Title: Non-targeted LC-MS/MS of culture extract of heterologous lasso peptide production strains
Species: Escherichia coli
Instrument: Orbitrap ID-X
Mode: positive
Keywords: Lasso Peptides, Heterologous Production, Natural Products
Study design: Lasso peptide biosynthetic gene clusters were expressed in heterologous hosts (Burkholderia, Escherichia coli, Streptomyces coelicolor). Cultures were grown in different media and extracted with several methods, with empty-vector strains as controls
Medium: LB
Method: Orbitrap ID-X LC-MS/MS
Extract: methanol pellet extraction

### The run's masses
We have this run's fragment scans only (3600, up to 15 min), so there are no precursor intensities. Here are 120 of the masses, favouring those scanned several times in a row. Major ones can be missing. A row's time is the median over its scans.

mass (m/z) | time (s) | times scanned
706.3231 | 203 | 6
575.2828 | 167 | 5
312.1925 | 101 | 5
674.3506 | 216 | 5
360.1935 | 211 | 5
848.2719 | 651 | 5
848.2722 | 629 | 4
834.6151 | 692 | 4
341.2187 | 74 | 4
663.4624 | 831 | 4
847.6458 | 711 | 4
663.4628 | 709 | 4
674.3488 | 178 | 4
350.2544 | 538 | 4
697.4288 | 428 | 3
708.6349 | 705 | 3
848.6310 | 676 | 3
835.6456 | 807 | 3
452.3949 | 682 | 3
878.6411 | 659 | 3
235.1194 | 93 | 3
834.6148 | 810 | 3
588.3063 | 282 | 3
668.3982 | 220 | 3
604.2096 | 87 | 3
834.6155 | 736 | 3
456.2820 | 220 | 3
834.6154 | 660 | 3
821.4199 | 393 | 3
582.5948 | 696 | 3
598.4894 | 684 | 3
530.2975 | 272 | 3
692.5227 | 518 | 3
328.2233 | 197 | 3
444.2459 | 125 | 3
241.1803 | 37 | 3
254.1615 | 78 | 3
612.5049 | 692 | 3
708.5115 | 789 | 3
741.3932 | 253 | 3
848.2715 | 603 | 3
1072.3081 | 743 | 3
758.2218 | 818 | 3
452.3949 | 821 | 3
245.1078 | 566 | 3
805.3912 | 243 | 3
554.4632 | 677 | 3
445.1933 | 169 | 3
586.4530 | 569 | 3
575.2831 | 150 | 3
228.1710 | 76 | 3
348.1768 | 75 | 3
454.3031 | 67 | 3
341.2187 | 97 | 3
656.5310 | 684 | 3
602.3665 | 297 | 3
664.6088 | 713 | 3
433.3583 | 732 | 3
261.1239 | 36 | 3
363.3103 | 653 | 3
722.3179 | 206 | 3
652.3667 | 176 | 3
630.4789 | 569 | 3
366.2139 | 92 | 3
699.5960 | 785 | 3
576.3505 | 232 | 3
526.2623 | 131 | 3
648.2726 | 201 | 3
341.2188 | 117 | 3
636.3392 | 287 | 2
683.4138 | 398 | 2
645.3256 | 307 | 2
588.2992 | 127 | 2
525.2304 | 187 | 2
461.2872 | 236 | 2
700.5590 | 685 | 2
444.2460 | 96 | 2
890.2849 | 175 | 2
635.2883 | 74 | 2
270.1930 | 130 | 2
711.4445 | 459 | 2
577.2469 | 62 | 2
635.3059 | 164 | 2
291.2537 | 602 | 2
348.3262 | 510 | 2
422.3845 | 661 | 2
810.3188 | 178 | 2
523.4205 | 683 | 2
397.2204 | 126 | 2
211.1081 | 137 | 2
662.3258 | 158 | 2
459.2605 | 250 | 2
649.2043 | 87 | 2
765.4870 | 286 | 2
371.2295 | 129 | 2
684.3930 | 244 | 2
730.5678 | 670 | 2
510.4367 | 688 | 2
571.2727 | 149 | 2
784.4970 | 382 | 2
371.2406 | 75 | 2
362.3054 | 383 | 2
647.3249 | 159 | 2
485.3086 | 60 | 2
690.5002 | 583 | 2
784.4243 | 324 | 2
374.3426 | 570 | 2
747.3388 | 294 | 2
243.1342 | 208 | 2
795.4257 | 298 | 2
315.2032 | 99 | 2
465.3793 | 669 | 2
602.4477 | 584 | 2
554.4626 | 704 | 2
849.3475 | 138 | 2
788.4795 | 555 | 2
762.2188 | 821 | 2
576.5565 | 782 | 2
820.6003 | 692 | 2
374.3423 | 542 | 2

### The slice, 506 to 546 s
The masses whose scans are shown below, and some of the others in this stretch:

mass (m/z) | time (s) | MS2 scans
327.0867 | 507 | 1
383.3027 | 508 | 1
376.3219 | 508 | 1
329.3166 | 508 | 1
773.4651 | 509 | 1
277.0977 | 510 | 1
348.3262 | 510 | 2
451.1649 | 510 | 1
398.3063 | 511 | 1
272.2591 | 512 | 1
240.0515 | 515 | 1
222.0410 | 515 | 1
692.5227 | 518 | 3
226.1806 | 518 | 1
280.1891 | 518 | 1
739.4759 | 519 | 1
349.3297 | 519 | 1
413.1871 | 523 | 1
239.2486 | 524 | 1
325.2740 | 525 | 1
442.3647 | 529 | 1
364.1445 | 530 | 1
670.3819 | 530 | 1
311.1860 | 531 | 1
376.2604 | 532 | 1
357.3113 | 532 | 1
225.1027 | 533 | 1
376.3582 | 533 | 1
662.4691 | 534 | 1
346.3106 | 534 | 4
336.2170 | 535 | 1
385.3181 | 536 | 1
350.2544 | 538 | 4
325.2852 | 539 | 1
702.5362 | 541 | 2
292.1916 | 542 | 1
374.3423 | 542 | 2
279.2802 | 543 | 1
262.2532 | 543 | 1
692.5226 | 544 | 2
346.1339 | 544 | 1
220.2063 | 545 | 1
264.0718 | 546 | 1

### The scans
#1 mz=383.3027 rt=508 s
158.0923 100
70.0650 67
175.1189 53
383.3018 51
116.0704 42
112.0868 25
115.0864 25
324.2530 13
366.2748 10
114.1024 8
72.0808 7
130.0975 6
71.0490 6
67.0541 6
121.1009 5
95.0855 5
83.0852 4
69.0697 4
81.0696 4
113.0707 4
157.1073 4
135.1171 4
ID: Ion C20H39N4O3+, likely [M+H]+ of C20H38N4O3; structure open. Class: Carboxylic acids and derivatives.
Annotated peaks:
  383.3018: precursor
  366.2748: C20H36N3O3+
  324.2530: C19H34NO3+
  175.1189: C6H15N4O2+
  158.0923: C6H12N3O2+
  130.0975: C5H12N3O+
  121.1009: C9H13+
  116.0704: C5H10NO2+
  115.0864: C5H11N2O+
  114.1024: C5H12N3+
  113.0707: C5H9N2O+
  112.0868: C5H10N3+
  95.0855: C7H11+
  83.0852: C6H11+
  81.0696: C6H9+
  72.0808: C4H10N+
  71.0490: C4H7O+
  70.0650: C4H8N+
  69.0697: C5H9+
  67.0541: C5H7+

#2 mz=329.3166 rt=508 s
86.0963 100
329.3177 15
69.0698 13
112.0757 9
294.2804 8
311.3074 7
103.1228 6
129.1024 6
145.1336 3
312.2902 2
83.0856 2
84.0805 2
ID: Ion C19H41N2O2+, likely [M+H]+ of C19H40N2O2; structure open.
Annotated peaks:
  329.3177: precursor
  294.2804: C19H36NO+
  129.1024: C6H13N2O+
  112.0757: C6H10NO+
  103.1228: C5H15N2+
  86.0963: C5H12N+
  69.0698: C5H9+

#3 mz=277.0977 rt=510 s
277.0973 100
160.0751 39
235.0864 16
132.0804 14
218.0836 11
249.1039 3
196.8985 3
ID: Tentative composition C17H13N2O2+.

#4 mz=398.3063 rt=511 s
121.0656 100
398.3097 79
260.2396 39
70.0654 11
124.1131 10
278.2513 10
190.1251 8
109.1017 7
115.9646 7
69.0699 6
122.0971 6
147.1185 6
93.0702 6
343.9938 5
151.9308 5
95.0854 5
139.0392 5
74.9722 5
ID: Small ions: 122.0971 C8H12N+, 109.1017 C8H13+, 93.0702 C7H9+, 70.0654 C4H8N+, 69.0699 C5H9+.

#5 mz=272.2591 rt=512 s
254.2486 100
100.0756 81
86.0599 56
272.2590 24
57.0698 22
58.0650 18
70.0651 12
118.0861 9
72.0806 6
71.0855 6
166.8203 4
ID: The ion is C16H34NO2+.
Annotated peaks:
  272.2590: precursor
  254.2486: C16H32NO+
  118.0861: C5H12NO2+
  100.0756: C5H10NO+
  86.0599: C4H8NO+
  72.0806: C4H10N+
  71.0855: C5H11+
  70.0651: C4H8N+
  58.0650: C3H8N+
  57.0698: C4H9+

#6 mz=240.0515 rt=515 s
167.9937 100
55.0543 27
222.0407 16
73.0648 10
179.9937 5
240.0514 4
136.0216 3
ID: Ion C11H14NOS2+, likely [M+H]+ of C11H13NOS2; structure open. Class: Benzothiazoles.
Annotated peaks:
  240.0514: precursor
  222.0407: C11H12NS2+
  179.9937: C8H6NS2+
  167.9937: C7H6NS2+
  73.0648: C4H9O+
  55.0543: C4H7+
Possible structures for C11H13NOS2 [M+H]+ (probability):
  3-(1,3-benzothiazol-2-ylsulfanyl)butan-2-ol, CC(O)C(C)Sc1nc2ccccc2s1 0.23
  1-(1,3-benzothiazol-2-ylsulfanyl)butan-2-ol, CCC(O)CSc1nc2ccccc2s1 0.16
  4-(1,3-benzothiazol-2-ylsulfanyl)butan-2-ol, CC(O)CCSc1nc2ccccc2s1 0.05
  none of these 0.56

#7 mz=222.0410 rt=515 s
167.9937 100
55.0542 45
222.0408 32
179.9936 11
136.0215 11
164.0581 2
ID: Comes out with scan 6, and the two masses fit one molecule, C11H13NOS2, as [M+H]+ there and [M+H-H2O]+ here. The ion is then C11H12NS2+.
Annotated peaks:
  222.0408: precursor
  179.9936: C8H6NS2+
  167.9937: C7H6NS2+
  136.0215: C7H6NS+
  55.0542: C4H7+

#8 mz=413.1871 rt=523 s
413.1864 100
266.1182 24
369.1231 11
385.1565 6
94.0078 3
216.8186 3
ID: Neutral losses: C2H4 to 385.1565. Ranked ion formulas (unconfirmed): C23H26FN2O4+ 0.09.

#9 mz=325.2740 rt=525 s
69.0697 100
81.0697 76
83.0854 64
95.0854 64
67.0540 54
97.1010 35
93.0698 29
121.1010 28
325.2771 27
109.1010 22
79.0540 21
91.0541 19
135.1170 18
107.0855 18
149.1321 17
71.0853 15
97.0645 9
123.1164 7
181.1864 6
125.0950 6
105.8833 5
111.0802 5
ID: The ion is C20H37O3+. Class: Glycerolipids.
Annotated peaks:
  325.2771: precursor
  149.1321: C11H17+
  135.1170: C10H15+
  123.1164: C9H15+
  121.1010: C9H13+
  111.0802: C7H11O+
  109.1010: C8H13+
  107.0855: C8H11+
  97.1010: C7H13+
  97.0645: C6H9O+
  95.0854: C7H11+
  93.0698: C7H9+
  91.0541: C7H7+
  83.0854: C6H11+
  81.0697: C6H9+
  79.0540: C6H7+
  71.0853: C5H11+
  69.0697: C5H9+
  67.0540: C5H7+

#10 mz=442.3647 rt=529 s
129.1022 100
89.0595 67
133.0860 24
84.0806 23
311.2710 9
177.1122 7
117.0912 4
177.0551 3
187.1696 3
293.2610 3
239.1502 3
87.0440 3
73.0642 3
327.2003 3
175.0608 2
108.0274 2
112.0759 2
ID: Small ions: 133.0860 C6H13O3+, 129.1022 C6H13N2O+, 89.0595 C4H9O2+, 84.0806 C5H10N+. Possible markers: 133.0860 (polyethylene glycol unit), 89.0595 (polyethylene glycol unit), 84.0806 (lysine or pipecolate immonium).

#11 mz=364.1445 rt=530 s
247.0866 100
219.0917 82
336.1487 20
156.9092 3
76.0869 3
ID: Ion C24H18N3O+, likely [M+H]+ of C24H17N3O; structure open. Class: Indoles and derivatives.
Annotated peaks:
  336.1487: C23H18N3+
  247.0866: C16H11N2O+
  219.0917: C15H11N2+

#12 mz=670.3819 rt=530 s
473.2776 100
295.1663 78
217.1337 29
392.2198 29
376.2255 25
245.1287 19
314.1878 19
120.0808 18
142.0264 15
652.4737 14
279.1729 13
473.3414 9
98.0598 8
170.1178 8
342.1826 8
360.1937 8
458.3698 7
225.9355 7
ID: Ion C35H52N5O8+, likely [M+H]+ of C35H51N5O8; structure open. Class: Polypeptides.
Annotated peaks:
  314.1878: C20H26O3+•
  295.1663: C15H23N2O4+
  279.1729: C18H21N3+•
  245.1287: C14H17N2O2+
  217.1337: C13H17N2O+
  170.1178: C9H16NO2+
  120.0808: C8H10N+
  98.0598: C5H8NO+

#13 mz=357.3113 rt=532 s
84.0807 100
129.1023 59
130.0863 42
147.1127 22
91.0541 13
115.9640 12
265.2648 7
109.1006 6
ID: Ion C20H41N2O3+, likely [M+H]+ of C20H40N2O3; structure open. Class: Carboxylic acids and derivatives.
Annotated peaks:
  265.2648: C17H33N2+
  147.1127: C6H15N2O2+
  130.0863: C6H12NO2+
  129.1023: C6H13N2O+
  109.1006: C8H13+
  91.0541: C7H7+
  84.0807: C5H10N+
Possible structures for C20H40N2O3 [M+H]+ (probability):
  N6-myristoyl lysine, CCCCCCCCCCCCCC(=O)NCCCCC(N)C(=O)O 0.13
  Lys-C14:0, CCCCCCCCCCCCCC(=O)NC(CCCCN)C(=O)O 0.13
  none of these 0.74

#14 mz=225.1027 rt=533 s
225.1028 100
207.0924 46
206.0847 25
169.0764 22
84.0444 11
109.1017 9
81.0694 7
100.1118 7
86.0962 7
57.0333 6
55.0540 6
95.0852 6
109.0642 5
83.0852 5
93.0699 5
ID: The ion is C14H13N2O+.
Annotated peaks:
  225.1028: precursor
  207.0924: C14H11N2+
  206.0847: C14H10N2+•
  169.0764: C11H9N2+
  109.0642: C7H9O+
  93.0699: C7H9+
  84.0444: C4H6NO+
  81.0694: C6H9+
  57.0333: C3H5O+
  55.0540: C4H7+

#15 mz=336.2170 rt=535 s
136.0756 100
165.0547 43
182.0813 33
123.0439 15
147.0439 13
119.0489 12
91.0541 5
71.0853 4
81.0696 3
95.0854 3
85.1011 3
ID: [M+H]+ of C10:0 N-Acyl Tyrosine (C19H29NO4); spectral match. CCCCCCCCCC(=O)NC(Cc1ccc(O)cc1)C(=O)O. (Carboxylic acids and derivatives).
Annotated peaks:
  182.0813: C9H12NO3+ (piece *NC(Cc1ccc(O)cc1)C(=O)O)
  165.0547: C9H9O3+ (piece *C(Cc1ccc(O)cc1)C(=O)O)
  147.0439: C9H7O2+
  136.0756: C8H10NO+ tyrosine immonium
  123.0439: C7H7O2+
  119.0489: C8H7O+
  95.0854: C7H11+
  91.0541: C7H7+ benzyl/tropylium
  85.1011: C6H13+ (piece *CCCCCC)
  81.0696: C6H9+
  71.0853: C5H11+ (piece *CCCCC)

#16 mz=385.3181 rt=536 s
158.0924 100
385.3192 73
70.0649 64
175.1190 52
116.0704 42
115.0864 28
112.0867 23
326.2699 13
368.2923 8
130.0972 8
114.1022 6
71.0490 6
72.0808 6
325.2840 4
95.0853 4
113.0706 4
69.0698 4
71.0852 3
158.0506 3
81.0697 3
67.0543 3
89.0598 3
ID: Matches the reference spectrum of C14:0 N-Acyl Arginine. Formula C20H40N4O3, ion [M+H]+, structure CCCCCCCCCCCCCC(=O)NC(CCCN=C(N)N)C(=O)O. Chain isomers are possible.
Annotated peaks:
  385.3192: precursor
  368.2923: C20H38N3O3+
  326.2699: C19H36NO3+
  325.2840: C19H37N2O2+
  175.1190: C6H15N4O2+
  158.0924: C6H12N3O2+
  130.0972: C5H12N3O+
  116.0704: C5H10NO2+
  115.0864: C5H11N2O+
  114.1022: C5H12N3+
  113.0706: C5H9N2O+
  112.0867: C5H10N3+
  95.0853: C7H11+
  72.0808: C4H10N+
  70.0649: C4H8N+

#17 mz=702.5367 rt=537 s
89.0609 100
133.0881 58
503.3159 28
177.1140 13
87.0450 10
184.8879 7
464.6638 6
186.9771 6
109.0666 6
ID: Tentative composition C35H76NO12+.

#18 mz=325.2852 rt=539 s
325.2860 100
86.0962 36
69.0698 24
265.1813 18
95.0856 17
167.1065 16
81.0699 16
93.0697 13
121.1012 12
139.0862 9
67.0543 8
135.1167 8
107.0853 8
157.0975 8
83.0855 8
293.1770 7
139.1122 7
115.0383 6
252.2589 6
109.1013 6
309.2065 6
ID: Tentative composition C19H37N2O2+.
Annotated peaks:
  325.2860: precursor
  167.1065: C10H15O2+
  157.0975: C7H13N2O2+
  139.1122: C9H15O+
  139.0862: C7H11N2O+
  135.1167: C10H15+
  121.1012: C9H13+
  109.1013: C8H13+
  107.0853: C8H11+
  95.0856: C7H11+
  93.0697: C7H9+
  86.0962: C5H12N+
  83.0855: C6H11+
  81.0699: C6H9+
  69.0698: C5H9+
  67.0543: C5H7+

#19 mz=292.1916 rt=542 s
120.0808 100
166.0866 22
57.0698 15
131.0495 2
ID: C17H25NO3, seen as [M+H]+. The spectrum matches Phe-C8:0, CCCCCCCC(=O)NC(Cc1ccccc1)C(=O)O (MSI level 2).
Annotated peaks:
  166.0866: C9H12NO2+ (piece *NC(Cc1ccccc1)C(=O)O)
  131.0495: C9H7O+
  120.0808: C8H10N+ phenylalanine immonium
  57.0698: C4H9+ (piece *CCCC)

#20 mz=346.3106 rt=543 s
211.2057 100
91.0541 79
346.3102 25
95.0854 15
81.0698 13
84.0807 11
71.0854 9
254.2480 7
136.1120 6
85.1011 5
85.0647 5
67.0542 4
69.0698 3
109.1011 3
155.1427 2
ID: Ion C23H40NO+, likely [M]+ of C23H40NO; structure open.
Annotated peaks:
  346.3102: precursor
  254.2480: C16H32NO+
  211.2057: C14H27O+
  136.1120: C9H14N+
  95.0854: C7H11+
  91.0541: C7H7+
  85.1011: C6H13+
  85.0647: C5H9O+
  84.0807: C5H10N+
  81.0698: C6H9+
  71.0854: C5H11+
  67.0542: C5H7+
Possible structures for C23H40NO [M]+ (probability):
  CCCCCCCCCC(=O)CCCC[N+](C)(C)Cc1ccccc1 (in silico) 0.19
  none of these 0.81

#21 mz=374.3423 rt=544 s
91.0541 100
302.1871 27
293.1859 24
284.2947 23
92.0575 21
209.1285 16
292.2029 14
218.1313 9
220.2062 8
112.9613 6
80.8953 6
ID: The ion is C25H44NO+.
Annotated peaks:
  284.2947: C18H38NO+
  220.2062: C15H26N+
  91.0541: C7H7+
Possible structures for C25H43NO [M+H]+ (probability):
  n-benzyloctadecanamide, CCCCCCCCCCCCCCCCCC(=O)NCc1ccccc1 0.41
  none of these 0.59

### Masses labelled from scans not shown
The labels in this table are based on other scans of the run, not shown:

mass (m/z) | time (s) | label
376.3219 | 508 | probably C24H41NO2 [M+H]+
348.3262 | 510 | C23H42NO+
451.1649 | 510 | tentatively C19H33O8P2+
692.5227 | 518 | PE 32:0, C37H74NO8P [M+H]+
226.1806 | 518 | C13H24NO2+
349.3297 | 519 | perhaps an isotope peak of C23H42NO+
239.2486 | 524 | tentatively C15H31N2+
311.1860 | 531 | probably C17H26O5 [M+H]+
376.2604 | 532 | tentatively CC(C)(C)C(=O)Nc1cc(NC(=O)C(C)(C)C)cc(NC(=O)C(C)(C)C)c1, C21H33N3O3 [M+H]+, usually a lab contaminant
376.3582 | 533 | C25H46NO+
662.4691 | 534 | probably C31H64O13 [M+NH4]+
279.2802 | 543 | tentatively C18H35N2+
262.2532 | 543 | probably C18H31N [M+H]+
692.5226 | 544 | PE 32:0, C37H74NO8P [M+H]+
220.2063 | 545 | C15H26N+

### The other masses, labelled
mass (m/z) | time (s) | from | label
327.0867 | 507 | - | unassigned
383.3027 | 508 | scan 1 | probably C20H38N4O3 [M+H]+
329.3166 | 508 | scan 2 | probably C19H40N2O2 [M+H]+
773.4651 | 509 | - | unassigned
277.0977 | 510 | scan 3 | tentatively C17H13N2O2+
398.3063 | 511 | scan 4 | unassigned
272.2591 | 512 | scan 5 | C16H34NO2+
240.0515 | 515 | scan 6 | probably C11H13NOS2 [M+H]+
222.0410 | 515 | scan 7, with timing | probably [M+H-H2O]+ of the molecule that gives 240.0515 (C11H13NOS2)
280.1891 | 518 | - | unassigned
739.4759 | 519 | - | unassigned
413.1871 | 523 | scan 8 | unassigned
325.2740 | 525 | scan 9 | C20H37O3+
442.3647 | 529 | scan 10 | unassigned
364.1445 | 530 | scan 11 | probably C24H17N3O [M+H]+
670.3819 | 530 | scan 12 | probably C35H51N5O8 [M+H]+
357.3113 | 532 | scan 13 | probably C20H40N2O3 [M+H]+
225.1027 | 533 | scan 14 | C14H13N2O+
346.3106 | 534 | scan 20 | probably C23H40NO [M]+
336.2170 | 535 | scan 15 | putatively C10:0 N-Acyl Tyrosine, C19H29NO4 [M+H]+
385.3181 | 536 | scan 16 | putatively C14:0 N-Acyl Arginine or an isomer, C20H40N4O3 [M+H]+
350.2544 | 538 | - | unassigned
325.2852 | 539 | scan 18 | tentatively C19H37N2O2+
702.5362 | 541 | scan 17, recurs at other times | tentatively C35H76NO12+ (perhaps background, or a peak's tail)
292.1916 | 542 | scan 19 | putatively Phe-C8:0, C17H25NO3 [M+H]+
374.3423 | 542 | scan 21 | C25H44NO+
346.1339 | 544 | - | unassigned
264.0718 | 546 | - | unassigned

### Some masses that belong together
- At 515 s, 2 masses probably come from one molecule, C11H13NOS2: 240.0515 [M+H]+ and 222.0410 [M+H-H2O]+.